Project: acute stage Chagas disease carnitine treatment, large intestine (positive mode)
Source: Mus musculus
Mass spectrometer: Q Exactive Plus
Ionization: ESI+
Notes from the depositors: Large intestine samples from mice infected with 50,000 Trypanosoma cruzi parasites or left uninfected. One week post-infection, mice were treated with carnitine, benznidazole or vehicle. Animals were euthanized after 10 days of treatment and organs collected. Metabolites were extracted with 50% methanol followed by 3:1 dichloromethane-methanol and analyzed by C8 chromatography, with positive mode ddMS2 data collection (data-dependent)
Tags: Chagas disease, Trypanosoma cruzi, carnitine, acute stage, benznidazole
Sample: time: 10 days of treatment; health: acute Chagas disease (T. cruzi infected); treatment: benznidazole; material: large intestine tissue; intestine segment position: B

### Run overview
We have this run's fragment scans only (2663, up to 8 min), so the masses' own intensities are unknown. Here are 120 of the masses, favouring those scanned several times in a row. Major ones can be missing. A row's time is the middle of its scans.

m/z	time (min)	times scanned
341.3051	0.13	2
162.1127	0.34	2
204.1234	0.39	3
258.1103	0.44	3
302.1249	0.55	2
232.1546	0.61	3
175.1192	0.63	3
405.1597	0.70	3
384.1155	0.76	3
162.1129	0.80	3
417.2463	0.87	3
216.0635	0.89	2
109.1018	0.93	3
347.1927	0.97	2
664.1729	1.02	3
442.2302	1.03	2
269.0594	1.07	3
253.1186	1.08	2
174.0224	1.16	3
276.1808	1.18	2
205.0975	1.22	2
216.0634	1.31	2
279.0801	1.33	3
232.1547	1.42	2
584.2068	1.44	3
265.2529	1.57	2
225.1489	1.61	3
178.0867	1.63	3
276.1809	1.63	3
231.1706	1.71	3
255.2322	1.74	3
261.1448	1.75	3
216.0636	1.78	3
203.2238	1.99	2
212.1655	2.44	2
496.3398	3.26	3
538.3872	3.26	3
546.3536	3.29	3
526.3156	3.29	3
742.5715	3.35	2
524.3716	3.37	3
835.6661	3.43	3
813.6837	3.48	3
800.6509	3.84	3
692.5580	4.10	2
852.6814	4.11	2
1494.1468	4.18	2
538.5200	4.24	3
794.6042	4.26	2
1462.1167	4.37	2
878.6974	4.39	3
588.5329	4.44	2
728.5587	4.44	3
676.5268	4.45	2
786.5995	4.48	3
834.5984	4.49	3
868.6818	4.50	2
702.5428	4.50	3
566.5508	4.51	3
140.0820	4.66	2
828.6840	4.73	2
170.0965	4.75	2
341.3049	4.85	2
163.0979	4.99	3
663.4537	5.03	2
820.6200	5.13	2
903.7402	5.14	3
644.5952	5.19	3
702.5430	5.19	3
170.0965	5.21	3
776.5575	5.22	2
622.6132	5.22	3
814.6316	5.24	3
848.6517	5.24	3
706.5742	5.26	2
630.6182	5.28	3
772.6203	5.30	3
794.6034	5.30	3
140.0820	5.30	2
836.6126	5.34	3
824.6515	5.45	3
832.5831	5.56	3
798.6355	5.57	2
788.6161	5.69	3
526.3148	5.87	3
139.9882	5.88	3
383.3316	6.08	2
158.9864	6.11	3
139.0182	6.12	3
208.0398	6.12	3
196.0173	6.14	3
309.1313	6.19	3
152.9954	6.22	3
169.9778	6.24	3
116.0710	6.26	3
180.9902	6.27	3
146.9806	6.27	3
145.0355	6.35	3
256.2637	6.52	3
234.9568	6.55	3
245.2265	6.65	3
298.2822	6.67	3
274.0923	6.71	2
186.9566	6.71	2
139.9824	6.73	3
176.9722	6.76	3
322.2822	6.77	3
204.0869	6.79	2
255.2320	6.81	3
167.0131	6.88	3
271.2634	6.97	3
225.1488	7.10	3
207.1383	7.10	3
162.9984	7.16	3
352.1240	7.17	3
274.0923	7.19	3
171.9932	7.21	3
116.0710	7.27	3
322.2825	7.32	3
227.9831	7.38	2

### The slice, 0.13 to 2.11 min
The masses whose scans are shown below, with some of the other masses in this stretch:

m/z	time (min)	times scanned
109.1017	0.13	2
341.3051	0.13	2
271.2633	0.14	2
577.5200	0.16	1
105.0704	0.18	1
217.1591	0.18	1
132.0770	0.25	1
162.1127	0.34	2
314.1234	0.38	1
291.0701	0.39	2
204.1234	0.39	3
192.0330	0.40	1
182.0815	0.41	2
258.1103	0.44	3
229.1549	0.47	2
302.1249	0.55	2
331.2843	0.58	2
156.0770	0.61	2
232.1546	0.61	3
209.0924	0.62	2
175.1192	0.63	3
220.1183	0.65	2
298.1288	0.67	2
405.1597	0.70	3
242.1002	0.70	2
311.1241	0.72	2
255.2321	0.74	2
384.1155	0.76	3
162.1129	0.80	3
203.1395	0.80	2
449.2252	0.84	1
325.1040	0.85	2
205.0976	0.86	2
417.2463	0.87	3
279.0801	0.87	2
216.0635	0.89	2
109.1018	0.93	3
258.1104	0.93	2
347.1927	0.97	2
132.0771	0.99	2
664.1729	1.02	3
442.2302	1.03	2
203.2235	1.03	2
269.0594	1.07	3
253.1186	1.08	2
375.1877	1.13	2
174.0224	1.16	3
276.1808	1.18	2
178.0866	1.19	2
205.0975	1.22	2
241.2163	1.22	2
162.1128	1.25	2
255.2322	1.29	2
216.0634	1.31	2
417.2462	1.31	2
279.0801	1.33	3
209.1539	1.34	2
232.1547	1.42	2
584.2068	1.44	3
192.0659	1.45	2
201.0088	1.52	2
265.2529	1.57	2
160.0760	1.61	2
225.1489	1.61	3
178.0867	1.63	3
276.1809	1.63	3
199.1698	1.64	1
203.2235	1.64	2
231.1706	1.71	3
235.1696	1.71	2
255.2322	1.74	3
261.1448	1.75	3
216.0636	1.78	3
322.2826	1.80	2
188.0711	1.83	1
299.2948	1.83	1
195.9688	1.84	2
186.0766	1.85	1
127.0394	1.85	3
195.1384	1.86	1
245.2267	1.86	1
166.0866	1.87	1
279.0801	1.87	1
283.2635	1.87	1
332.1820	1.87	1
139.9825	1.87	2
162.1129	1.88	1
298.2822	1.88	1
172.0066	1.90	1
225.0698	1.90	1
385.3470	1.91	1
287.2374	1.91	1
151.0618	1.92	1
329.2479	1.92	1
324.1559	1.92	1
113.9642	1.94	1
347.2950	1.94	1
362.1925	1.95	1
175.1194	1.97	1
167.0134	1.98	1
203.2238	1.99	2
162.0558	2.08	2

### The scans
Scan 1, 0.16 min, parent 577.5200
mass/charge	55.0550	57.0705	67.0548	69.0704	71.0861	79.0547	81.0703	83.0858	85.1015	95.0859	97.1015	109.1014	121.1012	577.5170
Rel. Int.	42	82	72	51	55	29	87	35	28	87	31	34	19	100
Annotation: Ion formula probably C37H69O4+.
Peak assignments:
- 55.0550 C4H7+
- 57.0705 C4H9+
- 67.0548 C5H7+
- 69.0704 C5H9+
- 71.0861 C5H11+
- 79.0547 C6H7+
- 81.0703 C6H9+
- 83.0858 C6H11+
- 85.1015 C6H13+
- 95.0859 C7H11+
- 97.1015 C7H13+
- 109.1014 C8H13+
- 121.1012 C9H13+
- 577.5170 precursor

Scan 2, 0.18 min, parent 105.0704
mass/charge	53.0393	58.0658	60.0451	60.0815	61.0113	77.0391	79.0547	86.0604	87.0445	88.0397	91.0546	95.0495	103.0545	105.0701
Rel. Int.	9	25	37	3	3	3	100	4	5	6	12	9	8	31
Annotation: Ion formula C8H9+; adduct and structure open. Possibly formed in the source. (p = 0.94).
Peak assignments:
- 53.0393 C4H5+ (loss of C4H4)
- 79.0547 C6H7+ (loss of C2H2)
- 91.0546 C7H7+ (loss of CH2)
- 105.0701 precursor

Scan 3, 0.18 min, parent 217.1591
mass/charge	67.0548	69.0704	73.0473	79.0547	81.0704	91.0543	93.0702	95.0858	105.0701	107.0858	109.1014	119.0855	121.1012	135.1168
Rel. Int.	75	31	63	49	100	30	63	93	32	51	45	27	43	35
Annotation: Ion formula C15H21O+; adduct and structure open. (p = 0.98).
Peak assignments:
- 67.0548 C5H7+ (loss of C10H14O)
- 69.0704 C5H9+ (loss of C10H12O)
- 79.0547 C6H7+ (loss of C9H14O)
- 81.0704 C6H9+ (loss of C9H12O)
- 91.0543 C7H7+ (loss of C8H14O)
- 93.0702 C7H9+ (loss of C8H12O)
- 95.0858 C7H11+ (loss of C8H10O)
- 105.0701 C8H9+ (loss of C7H12O)
- 107.0858 C8H11+ (loss of C7H10O)
- 109.1014 C8H13+ (loss of C7H8O)
- 119.0855 C9H11+ (loss of C6H10O)
- 121.1012 C9H13+ (loss of C6H8O)
- 135.1168 C10H15+ (loss of C5H6O)

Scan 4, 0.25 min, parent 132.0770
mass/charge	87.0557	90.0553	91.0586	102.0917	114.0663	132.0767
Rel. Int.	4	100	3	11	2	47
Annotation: Ion formula C4H10N3O2+; adduct and structure open. (p = 1.00). Class: Carboxylic acids and derivatives.
Peak assignments:
- 87.0557 C3H7N2O+ (loss of CH3NO)
- 90.0553 C3H8NO2+ (loss of CH2N2)
- 132.0767 precursor

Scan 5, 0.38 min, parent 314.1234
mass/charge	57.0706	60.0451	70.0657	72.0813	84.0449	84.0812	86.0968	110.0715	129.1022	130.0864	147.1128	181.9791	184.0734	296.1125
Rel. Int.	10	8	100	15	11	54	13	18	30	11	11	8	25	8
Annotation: Ion formula probably C14H20NO7+. The call may need more than this one scan. (p = 0.70).
Peak assignments:
- 57.0706 C4H9+
- 60.0451 C2H6NO+
- 70.0657 C4H8N+
- 72.0813 C4H10N+
- 84.0449 C4H6NO+
- 84.0812 C5H10N+
- 86.0968 C5H12N+
- 130.0864 C6H12NO2+ (loss of C8H8O5)
- 296.1125 C14H18NO6+ (loss of H2O)
Ranked candidates for C14H19NO7 [M+H]+:
- Tyramine glucuronide, NCCc1ccc(OC2OC(C(=O)O)C(O)C(O)C2O)cc1: 18%
- other: 82%

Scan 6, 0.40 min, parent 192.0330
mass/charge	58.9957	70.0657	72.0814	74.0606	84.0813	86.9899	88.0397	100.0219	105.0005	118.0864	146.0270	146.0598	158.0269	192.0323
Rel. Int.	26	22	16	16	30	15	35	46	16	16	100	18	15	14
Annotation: Likely formula C6H9NO4S ([M+H]+, ion C6H10NO4S+). (p = 0.91). Class: Carboxylic acids and derivatives.
Peak assignments:
- 58.9957 C2H3S+ (loss of C4H7NO4)
- 70.0657 C4H8N+ (loss of C2H2O4S)
- 72.0814 C4H10N+ (loss of C2O4S)
- 74.0606 C3H8NO+ (loss of C3H2O3S)
- 84.0813 C5H10N+ (loss of CO4S)
- 86.9899 C3H3OS+ (loss of C3H7NO3)
- 88.0397 C3H6NO2+ (loss of C3H4O2S)
- 100.0219 C4H6NS+ (loss of C2H4O4)
- 105.0005 C3H5O2S+ (loss of C3H5NO2)
- 146.0270 C5H8NO2S+ (loss of CH2O2)
- 192.0323 precursor
Ranked candidates for C6H9NO4S [M+H]+:
- 2-methyl-1,3-thiazolidine-2,4-dicarboxylic acid, CC1(C(=O)O)NC(C(=O)O)CS1: 30%
- thiomorpholine-3,5-dicarboxylic acid, O=C(O)C1CSCC(C(=O)O)N1: 16%
- 2-(carboxymethyl)-1,3-thiazolidine-4-carboxylic acid, O=C(O)CC1NC(C(=O)O)CS1: 11%
- thiomorpholine-2,5-dicarboxylic acid, O=C(O)C1CSC(C(=O)O)CN1: 4%
- other: 39%

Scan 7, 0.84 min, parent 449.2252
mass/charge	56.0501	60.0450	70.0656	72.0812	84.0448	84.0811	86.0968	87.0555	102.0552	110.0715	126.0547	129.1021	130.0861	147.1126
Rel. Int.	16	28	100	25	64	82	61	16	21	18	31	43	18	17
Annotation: Likely formula C18H32N4O9 ([M+H]+, ion C18H33N4O9+). (p = 0.93).
Peak assignments:
- 56.0501 C3H6N+
- 60.0450 C2H6NO+
- 70.0656 C4H8N+
- 72.0812 C4H10N+
- 84.0448 C4H6NO+
- 84.0811 C5H10N+
- 86.0968 C5H12N+
- 87.0555 C3H7N2O+
- 102.0552 C4H8NO2+
- 110.0715 C5H8N3+
- 126.0547 C6H8NO2+
- 129.1021 C6H13N2O+
- 130.0861 C6H12NO2+
- 147.1126 C6H15N2O2+

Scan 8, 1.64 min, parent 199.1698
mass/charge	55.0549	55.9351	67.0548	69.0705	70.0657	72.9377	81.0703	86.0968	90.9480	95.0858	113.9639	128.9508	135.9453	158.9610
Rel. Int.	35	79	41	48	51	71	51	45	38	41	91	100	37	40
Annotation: By mass alone: 95.0858 C7H11+, 81.0703 C6H9+, 69.0705 C5H9+, 67.0548 C5H7+, 55.0549 C4H7+.

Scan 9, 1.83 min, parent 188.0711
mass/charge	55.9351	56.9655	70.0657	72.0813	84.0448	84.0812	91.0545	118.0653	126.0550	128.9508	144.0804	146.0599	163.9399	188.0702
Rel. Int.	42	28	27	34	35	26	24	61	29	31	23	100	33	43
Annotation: Ion formula probably C11H10NO2+.

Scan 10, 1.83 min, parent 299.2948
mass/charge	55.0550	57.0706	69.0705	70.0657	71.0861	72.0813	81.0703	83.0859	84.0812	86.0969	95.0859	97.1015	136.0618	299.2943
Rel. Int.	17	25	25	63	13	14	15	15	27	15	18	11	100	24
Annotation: By mass alone: 97.1015 C7H13+, 95.0859 C7H11+, 86.0969 C5H12N+, 84.0812 C5H10N+, 83.0859 C6H11+, 81.0703 C6H9+, 72.0813 C4H10N+, 71.0861 C5H11+, 70.0657 C4H8N+, 69.0705 C5H9+, 57.0706 C4H9+, 55.0550 C4H7+. Commonly read as 86.0969 (leucine or isoleucine immonium), 84.0812 (lysine or pipecolate immonium), 70.0657 (proline immonium), though other structures fit.

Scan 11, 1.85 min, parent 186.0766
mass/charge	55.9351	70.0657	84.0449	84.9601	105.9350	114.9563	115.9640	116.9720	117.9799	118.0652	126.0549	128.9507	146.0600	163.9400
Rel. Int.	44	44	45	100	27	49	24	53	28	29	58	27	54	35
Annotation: Ion formula probably C8H12NO4+. This scan alone may not settle the call. Much of the strong signal is not assigned to this ion.

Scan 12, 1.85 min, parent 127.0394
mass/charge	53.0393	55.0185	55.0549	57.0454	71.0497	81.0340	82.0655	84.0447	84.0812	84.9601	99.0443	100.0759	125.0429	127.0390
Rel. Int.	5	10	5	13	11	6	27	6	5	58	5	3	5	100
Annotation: Ion formula probably C6H7O3+. This scan alone may not settle the call.

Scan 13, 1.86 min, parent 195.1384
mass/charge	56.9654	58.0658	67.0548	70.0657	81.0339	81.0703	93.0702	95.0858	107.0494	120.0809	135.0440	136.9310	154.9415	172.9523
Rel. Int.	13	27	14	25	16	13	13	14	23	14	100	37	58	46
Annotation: By mass alone: 120.0809 C8H10N+, 107.0494 C7H7O+, 95.0858 C7H11+, 93.0702 C7H9+, 81.0703 C6H9+, 81.0339 C5H5O+, 67.0548 C5H7+, 58.0658 C3H8N+.

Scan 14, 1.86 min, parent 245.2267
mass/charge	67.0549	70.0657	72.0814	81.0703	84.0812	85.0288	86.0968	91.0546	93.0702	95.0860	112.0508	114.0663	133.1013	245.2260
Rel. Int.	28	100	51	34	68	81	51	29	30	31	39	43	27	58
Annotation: By mass alone: 133.1013 C10H13+, 95.0860 C7H11+, 93.0702 C7H9+, 91.0546 C7H7+, 81.0703 C6H9+, 67.0549 C5H7+. Commonly read as 91.0546 (benzyl or tropylium), though other structures fit.

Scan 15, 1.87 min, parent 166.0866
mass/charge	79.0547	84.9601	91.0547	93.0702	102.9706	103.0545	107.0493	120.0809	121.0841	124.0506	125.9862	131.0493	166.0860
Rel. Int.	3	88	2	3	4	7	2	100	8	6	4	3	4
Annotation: Tentatively Phenylalanine, NC(Cc1ccccc1)C(=O)O (C9H11NO2, [M+H]+). (p = 0.56).
Peak assignments:
- 103.0545 C8H7+ (loss of CH5NO2)
- 120.0809 C8H10N+ (loss of CH2O2)
- 166.0860 precursor
Ranked candidates for C9H11NO2 [M+H]+:
- Phenylalanine, NC(Cc1ccccc1)C(=O)O: 56%
- other: 44%

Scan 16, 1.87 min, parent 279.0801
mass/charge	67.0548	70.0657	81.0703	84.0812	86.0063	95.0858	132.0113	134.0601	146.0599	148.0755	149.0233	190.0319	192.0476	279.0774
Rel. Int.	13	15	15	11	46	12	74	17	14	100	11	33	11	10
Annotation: Likely O=C(O)C1CSC(Cc2c[nH]c3ccc(O)cc23)N1 (C13H14N2O3S, [M+H]+). (p = 0.71). Class: Carboxylic acids and derivatives.
Peak assignments:
- 67.0548 C5H7+
- 70.0657 C4H8N+
- 81.0703 C6H9+ (loss of C7H6N2O3S)
- 84.0812 C5H10N+ (loss of C8H5NO3S)
- 86.0063 C3H4NS+ (loss of C10H11NO3)
- 95.0858 C7H11+ (loss of C6H4N2O3S)
- 132.0113 C4H6NO2S+ from *C1NC(C(=O)O)CS1
- 134.0601 C8H8NO+ from *c1c[nH]c2ccc(O)cc12
- 146.0599 C9H8NO+ from *Cc1c[nH]c2ccc(O)cc12
- 148.0755 C9H10NO+ from *Cc1c[nH]c2ccc(O)cc12
- 149.0233 C8H5O3+ (loss of C5H10N2S)
- 190.0319 C10H8NOS+ (loss of C3H7NO2)
- 192.0476 C10H10NOS+ (loss of C3H5NO2)
- 279.0774 precursor
Ranked candidates for C13H14N2O3S [M+H]+:
- O=C(O)C1CSC(Cc2c[nH]c3ccc(O)cc23)N1: 71%
- other: 29%

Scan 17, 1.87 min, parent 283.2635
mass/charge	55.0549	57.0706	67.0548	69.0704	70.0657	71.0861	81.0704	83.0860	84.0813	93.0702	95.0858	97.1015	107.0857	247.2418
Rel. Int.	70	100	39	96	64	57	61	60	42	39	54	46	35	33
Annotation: Neutral losses: 2 H2O to 247.2418. By mass alone: 97.1015 C7H13+, 95.0858 C7H11+, 83.0860 C6H11+, 81.0704 C6H9+, 71.0861 C5H11+, 70.0657 C4H8N+, 69.0704 C5H9+, 67.0548 C5H7+, 57.0706 C4H9+, 55.0549 C4H7+. Commonly read as 70.0657 (proline immonium), though other structures fit.

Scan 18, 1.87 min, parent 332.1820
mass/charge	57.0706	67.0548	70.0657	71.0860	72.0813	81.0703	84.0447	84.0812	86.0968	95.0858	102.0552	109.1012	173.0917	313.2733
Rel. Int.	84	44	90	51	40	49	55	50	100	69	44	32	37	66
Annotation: By mass alone: 173.0917 C7H13N2O3+, 109.1012 C8H13+, 102.0552 C4H8NO2+, 95.0858 C7H11+, 86.0968 C5H12N+, 84.0812 C5H10N+, 84.0447 C4H6NO+, 81.0703 C6H9+, 72.0813 C4H10N+, 71.0860 C5H11+, 70.0657 C4H8N+, 67.0548 C5H7+, 57.0706 C4H9+. Commonly read as 86.0968 (leucine or isoleucine immonium), 84.0812 (lysine or pipecolate immonium), 84.0447 (glutamate or glutamine fragment), though other structures fit. Ranked ion formulas (unconfirmed): C14H26N3O6+ 0.36.

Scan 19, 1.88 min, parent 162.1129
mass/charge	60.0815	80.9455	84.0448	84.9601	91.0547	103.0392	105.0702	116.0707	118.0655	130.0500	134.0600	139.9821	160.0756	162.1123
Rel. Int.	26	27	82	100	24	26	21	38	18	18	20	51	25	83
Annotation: Ion formula C7H16NO3+; adduct and structure open.

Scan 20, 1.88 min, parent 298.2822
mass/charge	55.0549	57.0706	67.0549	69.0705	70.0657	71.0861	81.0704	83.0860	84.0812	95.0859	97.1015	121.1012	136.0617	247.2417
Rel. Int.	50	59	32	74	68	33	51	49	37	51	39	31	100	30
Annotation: By mass alone: 97.1015 C7H13+, 95.0859 C7H11+, 84.0812 C5H10N+, 83.0860 C6H11+, 81.0704 C6H9+, 71.0861 C5H11+, 70.0657 C4H8N+, 69.0705 C5H9+, 67.0549 C5H7+, 57.0706 C4H9+, 55.0549 C4H7+. Commonly read as 84.0812 (lysine or pipecolate immonium), 70.0657 (proline immonium), though other structures fit.

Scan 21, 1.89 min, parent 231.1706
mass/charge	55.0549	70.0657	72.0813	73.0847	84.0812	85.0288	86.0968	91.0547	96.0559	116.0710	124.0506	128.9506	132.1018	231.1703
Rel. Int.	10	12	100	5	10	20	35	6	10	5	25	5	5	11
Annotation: Likely formula C11H22N2O3 ([M+H]+, ion C11H23N2O3+). This scan alone may not settle the call. (p = 0.93).
Peak assignments:
- 55.0549 C4H7+ (loss of C7H16N2O3)
- 70.0657 C4H8N+ (loss of C7H15NO3)
- 72.0813 C4H10N+ (loss of C7H13NO3)
- 84.0812 C5H10N+ (loss of C6H13NO3)
- 85.0288 C4H5O2+ (loss of C7H18N2O)
- 86.0968 C5H12N+ (loss of C6H11NO3)
- 91.0547 C7H7+
- 116.0710 C5H10NO2+ (loss of C6H13NO)
- 132.1018 C6H14NO2+ (loss of C5H9NO)
- 231.1703 precursor

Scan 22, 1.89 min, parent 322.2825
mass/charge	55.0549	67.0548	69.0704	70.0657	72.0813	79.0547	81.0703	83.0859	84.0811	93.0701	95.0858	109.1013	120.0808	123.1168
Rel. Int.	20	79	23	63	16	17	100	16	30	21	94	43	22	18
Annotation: By mass alone: 120.0808 C8H10N+, 109.1013 C8H13+, 95.0858 C7H11+, 93.0701 C7H9+, 84.0811 C5H10N+, 83.0859 C6H11+, 81.0703 C6H9+, 79.0547 C6H7+, 72.0813 C4H10N+, 70.0657 C4H8N+, 69.0704 C5H9+, 67.0548 C5H7+, 55.0549 C4H7+. Commonly read as 120.0808 (phenylalanine immonium), 84.0811 (lysine or pipecolate immonium), 70.0657 (proline immonium), though other structures fit.

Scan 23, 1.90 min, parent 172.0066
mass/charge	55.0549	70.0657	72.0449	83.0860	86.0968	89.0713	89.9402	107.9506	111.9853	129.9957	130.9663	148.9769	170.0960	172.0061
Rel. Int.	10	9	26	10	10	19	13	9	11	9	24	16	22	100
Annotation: Ion formula probably C6H6NO3S+. The call may need more than this one scan.

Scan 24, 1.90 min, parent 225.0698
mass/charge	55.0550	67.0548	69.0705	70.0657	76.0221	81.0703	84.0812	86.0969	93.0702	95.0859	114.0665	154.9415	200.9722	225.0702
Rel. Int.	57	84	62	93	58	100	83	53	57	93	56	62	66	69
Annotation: By mass alone: 95.0859 C7H11+, 93.0702 C7H9+, 84.0812 C5H10N+, 81.0703 C6H9+, 70.0657 C4H8N+, 69.0705 C5H9+, 67.0548 C5H7+, 55.0550 C4H7+. Commonly read as 84.0812 (lysine or pipecolate immonium), 70.0657 (proline immonium), though other structures fit. Ranked ion formulas (unconfirmed): C10H13N2O2S+ 0.27.

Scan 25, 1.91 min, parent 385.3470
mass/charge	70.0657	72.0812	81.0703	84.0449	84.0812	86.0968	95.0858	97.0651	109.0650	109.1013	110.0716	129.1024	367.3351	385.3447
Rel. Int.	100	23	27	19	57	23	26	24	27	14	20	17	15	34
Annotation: By mass alone: 109.1013 C8H13+, 97.0651 C6H9O+, 95.0858 C7H11+, 86.0968 C5H12N+, 84.0812 C5H10N+, 84.0449 C4H6NO+, 81.0703 C6H9+, 72.0812 C4H10N+, 70.0657 C4H8N+. Commonly read as 86.0968 (leucine or isoleucine immonium), 84.0812 (lysine or pipecolate immonium), 84.0449 (glutamate or glutamine fragment), though other structures fit.

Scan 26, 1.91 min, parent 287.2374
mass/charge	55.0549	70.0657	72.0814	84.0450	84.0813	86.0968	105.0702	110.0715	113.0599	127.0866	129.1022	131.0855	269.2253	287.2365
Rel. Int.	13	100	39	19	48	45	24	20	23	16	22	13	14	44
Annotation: By mass alone: 131.0855 C10H11+, 105.0702 C8H9+, 86.0968 C5H12N+, 84.0813 C5H10N+, 84.0450 C4H6NO+, 72.0814 C4H10N+, 70.0657 C4H8N+, 55.0549 C4H7+. Commonly read as 86.0968 (leucine or isoleucine immonium), 84.0813 (lysine or pipecolate immonium), 84.0450 (glutamate or glutamine fragment), though other structures fit.

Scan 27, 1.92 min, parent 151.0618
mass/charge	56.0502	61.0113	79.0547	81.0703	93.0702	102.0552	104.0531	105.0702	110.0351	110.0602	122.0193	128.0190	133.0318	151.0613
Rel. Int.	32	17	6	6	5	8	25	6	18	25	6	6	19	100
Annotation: Ion formula C6H7N4O+; adduct and structure open.

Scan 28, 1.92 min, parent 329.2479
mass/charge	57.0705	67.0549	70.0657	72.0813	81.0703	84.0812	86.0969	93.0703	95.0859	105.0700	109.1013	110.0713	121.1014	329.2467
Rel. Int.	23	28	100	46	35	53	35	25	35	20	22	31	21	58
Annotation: By mass alone: 121.1014 C9H13+, 110.0713 C5H8N3+, 109.1013 C8H13+, 105.0700 C8H9+, 95.0859 C7H11+, 93.0703 C7H9+, 86.0969 C5H12N+, 84.0812 C5H10N+, 81.0703 C6H9+, 72.0813 C4H10N+, 70.0657 C4H8N+, 67.0549 C5H7+, 57.0705 C4H9+. Commonly read as 110.0713 (histidine immonium), 86.0969 (leucine or isoleucine immonium), 84.0812 (lysine or pipecolate immonium), though other structures fit.

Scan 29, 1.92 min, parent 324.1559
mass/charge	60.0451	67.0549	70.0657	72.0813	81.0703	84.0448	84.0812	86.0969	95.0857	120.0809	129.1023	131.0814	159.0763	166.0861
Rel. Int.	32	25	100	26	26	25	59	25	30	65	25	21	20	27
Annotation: Likely formula C15H21N3O5 ([M+H]+, ion C15H22N3O5+). (p = 0.99). Class: Polypeptides.
Peak assignments:
- 60.0451 C2H6NO+
- 67.0549 C5H7+
- 70.0657 C4H8N+
- 72.0813 C4H10N+
- 81.0703 C6H9+
- 84.0448 C4H6NO+
- 84.0812 C5H10N+
- 86.0969 C5H12N+
- 95.0857 C7H11+
- 120.0809 C8H10N+
- 129.1023 C6H13N2O+ (loss of C9H9NO4)
- 131.0814 C5H11N2O2+ (loss of C10H11NO3)
- 159.0763 C6H11N2O3+ (loss of C9H11NO2)
- 166.0861 C9H12NO2+ (loss of C6H10N2O3)
Ranked candidates for C15H21N3O5 [M+H]+:
- Ala-Ser-Phe, CC(N)C(=O)NC(CO)C(=O)NC(Cc1ccccc1)C(=O)O: 29%
- Ser-Ala-Phe, CC(NC(=O)C(N)CO)C(=O)NC(Cc1ccccc1)C(=O)O: 8%
- other: 63%

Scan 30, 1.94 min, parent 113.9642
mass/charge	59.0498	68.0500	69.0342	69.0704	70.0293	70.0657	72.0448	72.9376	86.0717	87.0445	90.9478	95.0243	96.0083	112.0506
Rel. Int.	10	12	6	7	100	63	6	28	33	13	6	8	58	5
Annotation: Unassigned.

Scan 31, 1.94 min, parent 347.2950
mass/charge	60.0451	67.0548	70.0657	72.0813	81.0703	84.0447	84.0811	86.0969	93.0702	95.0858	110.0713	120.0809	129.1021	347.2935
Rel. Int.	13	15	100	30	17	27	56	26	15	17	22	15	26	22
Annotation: By mass alone: 120.0809 C8H10N+, 110.0713 C5H8N3+, 95.0858 C7H11+, 93.0702 C7H9+, 86.0969 C5H12N+, 84.0811 C5H10N+, 84.0447 C4H6NO+, 81.0703 C6H9+, 72.0813 C4H10N+, 70.0657 C4H8N+, 67.0548 C5H7+, 60.0451 C2H6NO+. Commonly read as 120.0809 (phenylalanine immonium), 110.0713 (histidine immonium), 86.0969 (leucine or isoleucine immonium), though other structures fit.

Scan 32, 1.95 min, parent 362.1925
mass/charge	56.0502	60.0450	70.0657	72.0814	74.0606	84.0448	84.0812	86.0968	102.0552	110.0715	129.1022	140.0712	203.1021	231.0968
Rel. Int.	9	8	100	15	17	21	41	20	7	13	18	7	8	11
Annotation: Ion formula probably C15H28N3O7+. (p = 0.69).
Peak assignments:
- 56.0502 C3H6N+
- 60.0450 C2H6NO+
- 70.0657 C4H8N+
- 72.0814 C4H10N+
- 74.0606 C3H8NO+
- 84.0448 C4H6NO+
- 84.0812 C5H10N+
- 86.0968 C5H12N+
- 102.0552 C4H8NO2+
- 110.0715 C5H8N3+
- 129.1022 C6H13N2O+
- 140.0712 C7H10NO2+
- 203.1021 C8H15N2O4+ (loss of C7H13NO3)
- 231.0968 C9H15N2O5+ (loss of C6H13NO2)

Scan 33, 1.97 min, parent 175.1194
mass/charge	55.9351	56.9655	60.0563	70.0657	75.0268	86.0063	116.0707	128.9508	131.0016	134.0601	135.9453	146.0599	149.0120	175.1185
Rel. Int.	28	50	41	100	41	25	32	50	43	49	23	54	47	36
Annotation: Tentatively Arginine, NC(N)=NCCCC(N)C(=O)O or a related isomer (C6H14N4O2, [M+H]+). Much of the strong signal is not assigned to this ion.

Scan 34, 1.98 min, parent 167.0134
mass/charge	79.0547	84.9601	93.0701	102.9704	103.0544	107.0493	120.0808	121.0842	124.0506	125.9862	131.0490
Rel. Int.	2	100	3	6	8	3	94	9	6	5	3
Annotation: Reads as calcium adduct ion (CaC5H7N2O2+). This scan alone may not settle the call. (p = 0.82)

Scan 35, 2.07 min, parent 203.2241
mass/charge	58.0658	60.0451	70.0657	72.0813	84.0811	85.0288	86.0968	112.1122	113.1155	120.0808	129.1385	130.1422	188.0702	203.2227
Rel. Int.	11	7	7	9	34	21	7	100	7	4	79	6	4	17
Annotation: Ion formula C10H27N4+; adduct and structure open. (p = 0.99). Class: Organonitrogen compounds.
Peak assignments:
- 58.0658 C3H8N+ (loss of C7H19N3)
- 70.0657 C4H8N+
- 72.0813 C4H10N+ (loss of C6H17N3)
- 84.0811 C5H10N+
- 86.0968 C5H12N+ (loss of C5H15N3)
- 129.1385 C7H17N2+ (loss of C3H10N2)
- 203.2227 precursor

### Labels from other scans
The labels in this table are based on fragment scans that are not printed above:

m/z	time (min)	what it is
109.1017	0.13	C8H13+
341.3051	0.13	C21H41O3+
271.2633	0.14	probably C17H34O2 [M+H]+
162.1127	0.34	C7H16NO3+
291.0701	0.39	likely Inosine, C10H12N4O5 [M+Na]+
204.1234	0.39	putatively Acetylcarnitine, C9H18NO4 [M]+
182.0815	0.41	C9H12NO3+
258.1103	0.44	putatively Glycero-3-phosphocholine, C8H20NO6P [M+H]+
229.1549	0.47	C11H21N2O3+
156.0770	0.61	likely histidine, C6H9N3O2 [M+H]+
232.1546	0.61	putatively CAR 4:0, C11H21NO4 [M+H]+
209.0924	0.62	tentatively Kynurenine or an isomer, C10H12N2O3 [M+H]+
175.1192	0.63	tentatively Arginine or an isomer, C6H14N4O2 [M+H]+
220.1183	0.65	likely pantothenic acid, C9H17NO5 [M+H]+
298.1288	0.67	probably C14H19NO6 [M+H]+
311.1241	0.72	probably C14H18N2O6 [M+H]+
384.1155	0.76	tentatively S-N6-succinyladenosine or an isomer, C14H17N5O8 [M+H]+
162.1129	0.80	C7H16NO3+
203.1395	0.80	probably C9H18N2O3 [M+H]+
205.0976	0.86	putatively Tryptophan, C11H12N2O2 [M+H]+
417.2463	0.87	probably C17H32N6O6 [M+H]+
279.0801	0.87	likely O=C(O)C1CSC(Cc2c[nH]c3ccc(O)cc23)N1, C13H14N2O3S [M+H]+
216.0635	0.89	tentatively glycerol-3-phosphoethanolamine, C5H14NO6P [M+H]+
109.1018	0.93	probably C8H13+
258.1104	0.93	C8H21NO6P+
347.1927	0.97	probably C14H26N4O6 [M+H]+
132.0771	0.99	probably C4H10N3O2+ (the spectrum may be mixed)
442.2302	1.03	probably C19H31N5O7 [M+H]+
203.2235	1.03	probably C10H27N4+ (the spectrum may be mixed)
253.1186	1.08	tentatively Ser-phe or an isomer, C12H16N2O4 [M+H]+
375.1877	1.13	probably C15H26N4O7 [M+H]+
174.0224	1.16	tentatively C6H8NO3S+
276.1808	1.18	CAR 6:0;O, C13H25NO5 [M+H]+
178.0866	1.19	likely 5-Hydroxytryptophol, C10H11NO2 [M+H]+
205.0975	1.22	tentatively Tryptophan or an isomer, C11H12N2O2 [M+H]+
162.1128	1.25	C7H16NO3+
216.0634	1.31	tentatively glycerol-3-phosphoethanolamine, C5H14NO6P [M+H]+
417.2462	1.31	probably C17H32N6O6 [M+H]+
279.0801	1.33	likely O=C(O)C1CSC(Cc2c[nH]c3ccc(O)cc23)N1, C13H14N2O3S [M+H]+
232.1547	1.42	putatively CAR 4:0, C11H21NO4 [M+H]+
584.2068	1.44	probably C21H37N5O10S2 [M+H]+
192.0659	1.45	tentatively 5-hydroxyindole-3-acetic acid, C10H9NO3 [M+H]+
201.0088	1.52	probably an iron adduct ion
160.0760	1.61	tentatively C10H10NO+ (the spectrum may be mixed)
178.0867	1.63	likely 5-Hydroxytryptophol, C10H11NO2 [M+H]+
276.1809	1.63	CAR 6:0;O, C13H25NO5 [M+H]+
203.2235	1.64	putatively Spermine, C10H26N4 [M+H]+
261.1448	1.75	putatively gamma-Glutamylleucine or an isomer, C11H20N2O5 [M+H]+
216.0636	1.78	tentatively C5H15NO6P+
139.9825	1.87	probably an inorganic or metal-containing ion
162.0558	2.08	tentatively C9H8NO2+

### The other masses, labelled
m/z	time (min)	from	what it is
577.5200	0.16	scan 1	tentatively C37H69O4+
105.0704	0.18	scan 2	probably C8H9+
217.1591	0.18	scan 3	C15H21O+
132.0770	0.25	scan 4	C4H10N3O2+
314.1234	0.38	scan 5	tentatively C14H20NO7+
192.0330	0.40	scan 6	probably C6H9NO4S [M+H]+
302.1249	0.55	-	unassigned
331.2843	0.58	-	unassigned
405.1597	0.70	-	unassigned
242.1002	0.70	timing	probably [M+Na]+ of the molecule that gives 220.1183 (likely pantothenic acid)
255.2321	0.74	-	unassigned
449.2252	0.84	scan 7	probably C18H32N4O9 [M+H]+
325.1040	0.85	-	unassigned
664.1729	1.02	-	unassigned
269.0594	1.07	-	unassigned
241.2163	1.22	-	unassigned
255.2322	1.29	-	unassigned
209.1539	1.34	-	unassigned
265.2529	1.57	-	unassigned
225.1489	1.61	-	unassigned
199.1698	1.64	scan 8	unassigned
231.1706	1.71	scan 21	probably C11H22N2O3 [M+H]+
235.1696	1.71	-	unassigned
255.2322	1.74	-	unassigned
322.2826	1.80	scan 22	unassigned
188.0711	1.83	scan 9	tentatively C11H10NO2+
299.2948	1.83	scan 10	unassigned
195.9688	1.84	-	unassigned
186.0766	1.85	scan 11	tentatively C8H12NO4+ (the spectrum may be mixed)
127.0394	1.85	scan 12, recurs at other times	tentatively C6H7O3+ (perhaps background, or a peak's tail)
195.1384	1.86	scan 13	unassigned
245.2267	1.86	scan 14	unassigned
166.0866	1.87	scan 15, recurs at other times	tentatively Phenylalanine, C9H11NO2 [M+H]+ (perhaps background, or a peak's tail)
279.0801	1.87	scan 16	likely O=C(O)C1CSC(Cc2c[nH]c3ccc(O)cc23)N1, C13H14N2O3S [M+H]+
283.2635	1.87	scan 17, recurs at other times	unassigned (perhaps background, or a peak's tail)
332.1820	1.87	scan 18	unassigned
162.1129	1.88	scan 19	probably C7H16NO3+
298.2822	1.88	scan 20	unassigned
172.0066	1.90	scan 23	tentatively C6H6NO3S+
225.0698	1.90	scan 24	unassigned
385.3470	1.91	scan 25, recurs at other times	unassigned (perhaps background, or a peak's tail)
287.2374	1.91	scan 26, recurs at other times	unassigned (perhaps background, or a peak's tail)
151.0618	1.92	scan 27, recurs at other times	probably C6H7N4O+ (perhaps background, or a peak's tail)
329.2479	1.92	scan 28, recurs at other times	unassigned (perhaps background, or a peak's tail)
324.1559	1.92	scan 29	probably C15H21N3O5 [M+H]+
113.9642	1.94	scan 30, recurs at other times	unassigned (perhaps background, or a peak's tail)
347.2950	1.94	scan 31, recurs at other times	unassigned (perhaps background, or a peak's tail)
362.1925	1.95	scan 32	tentatively C15H28N3O7+
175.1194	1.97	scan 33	tentatively Arginine or an isomer, C6H14N4O2 [M+H]+ (the spectrum may be mixed)
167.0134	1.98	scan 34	probably a calcium adduct ion
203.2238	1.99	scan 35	C10H27N4+

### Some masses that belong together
- At 0.65 min, 2 masses probably come from one molecule, likely pantothenic acid (C9H17NO5): 220.1183 [M+H]+ and 242.1002 [M+Na]+.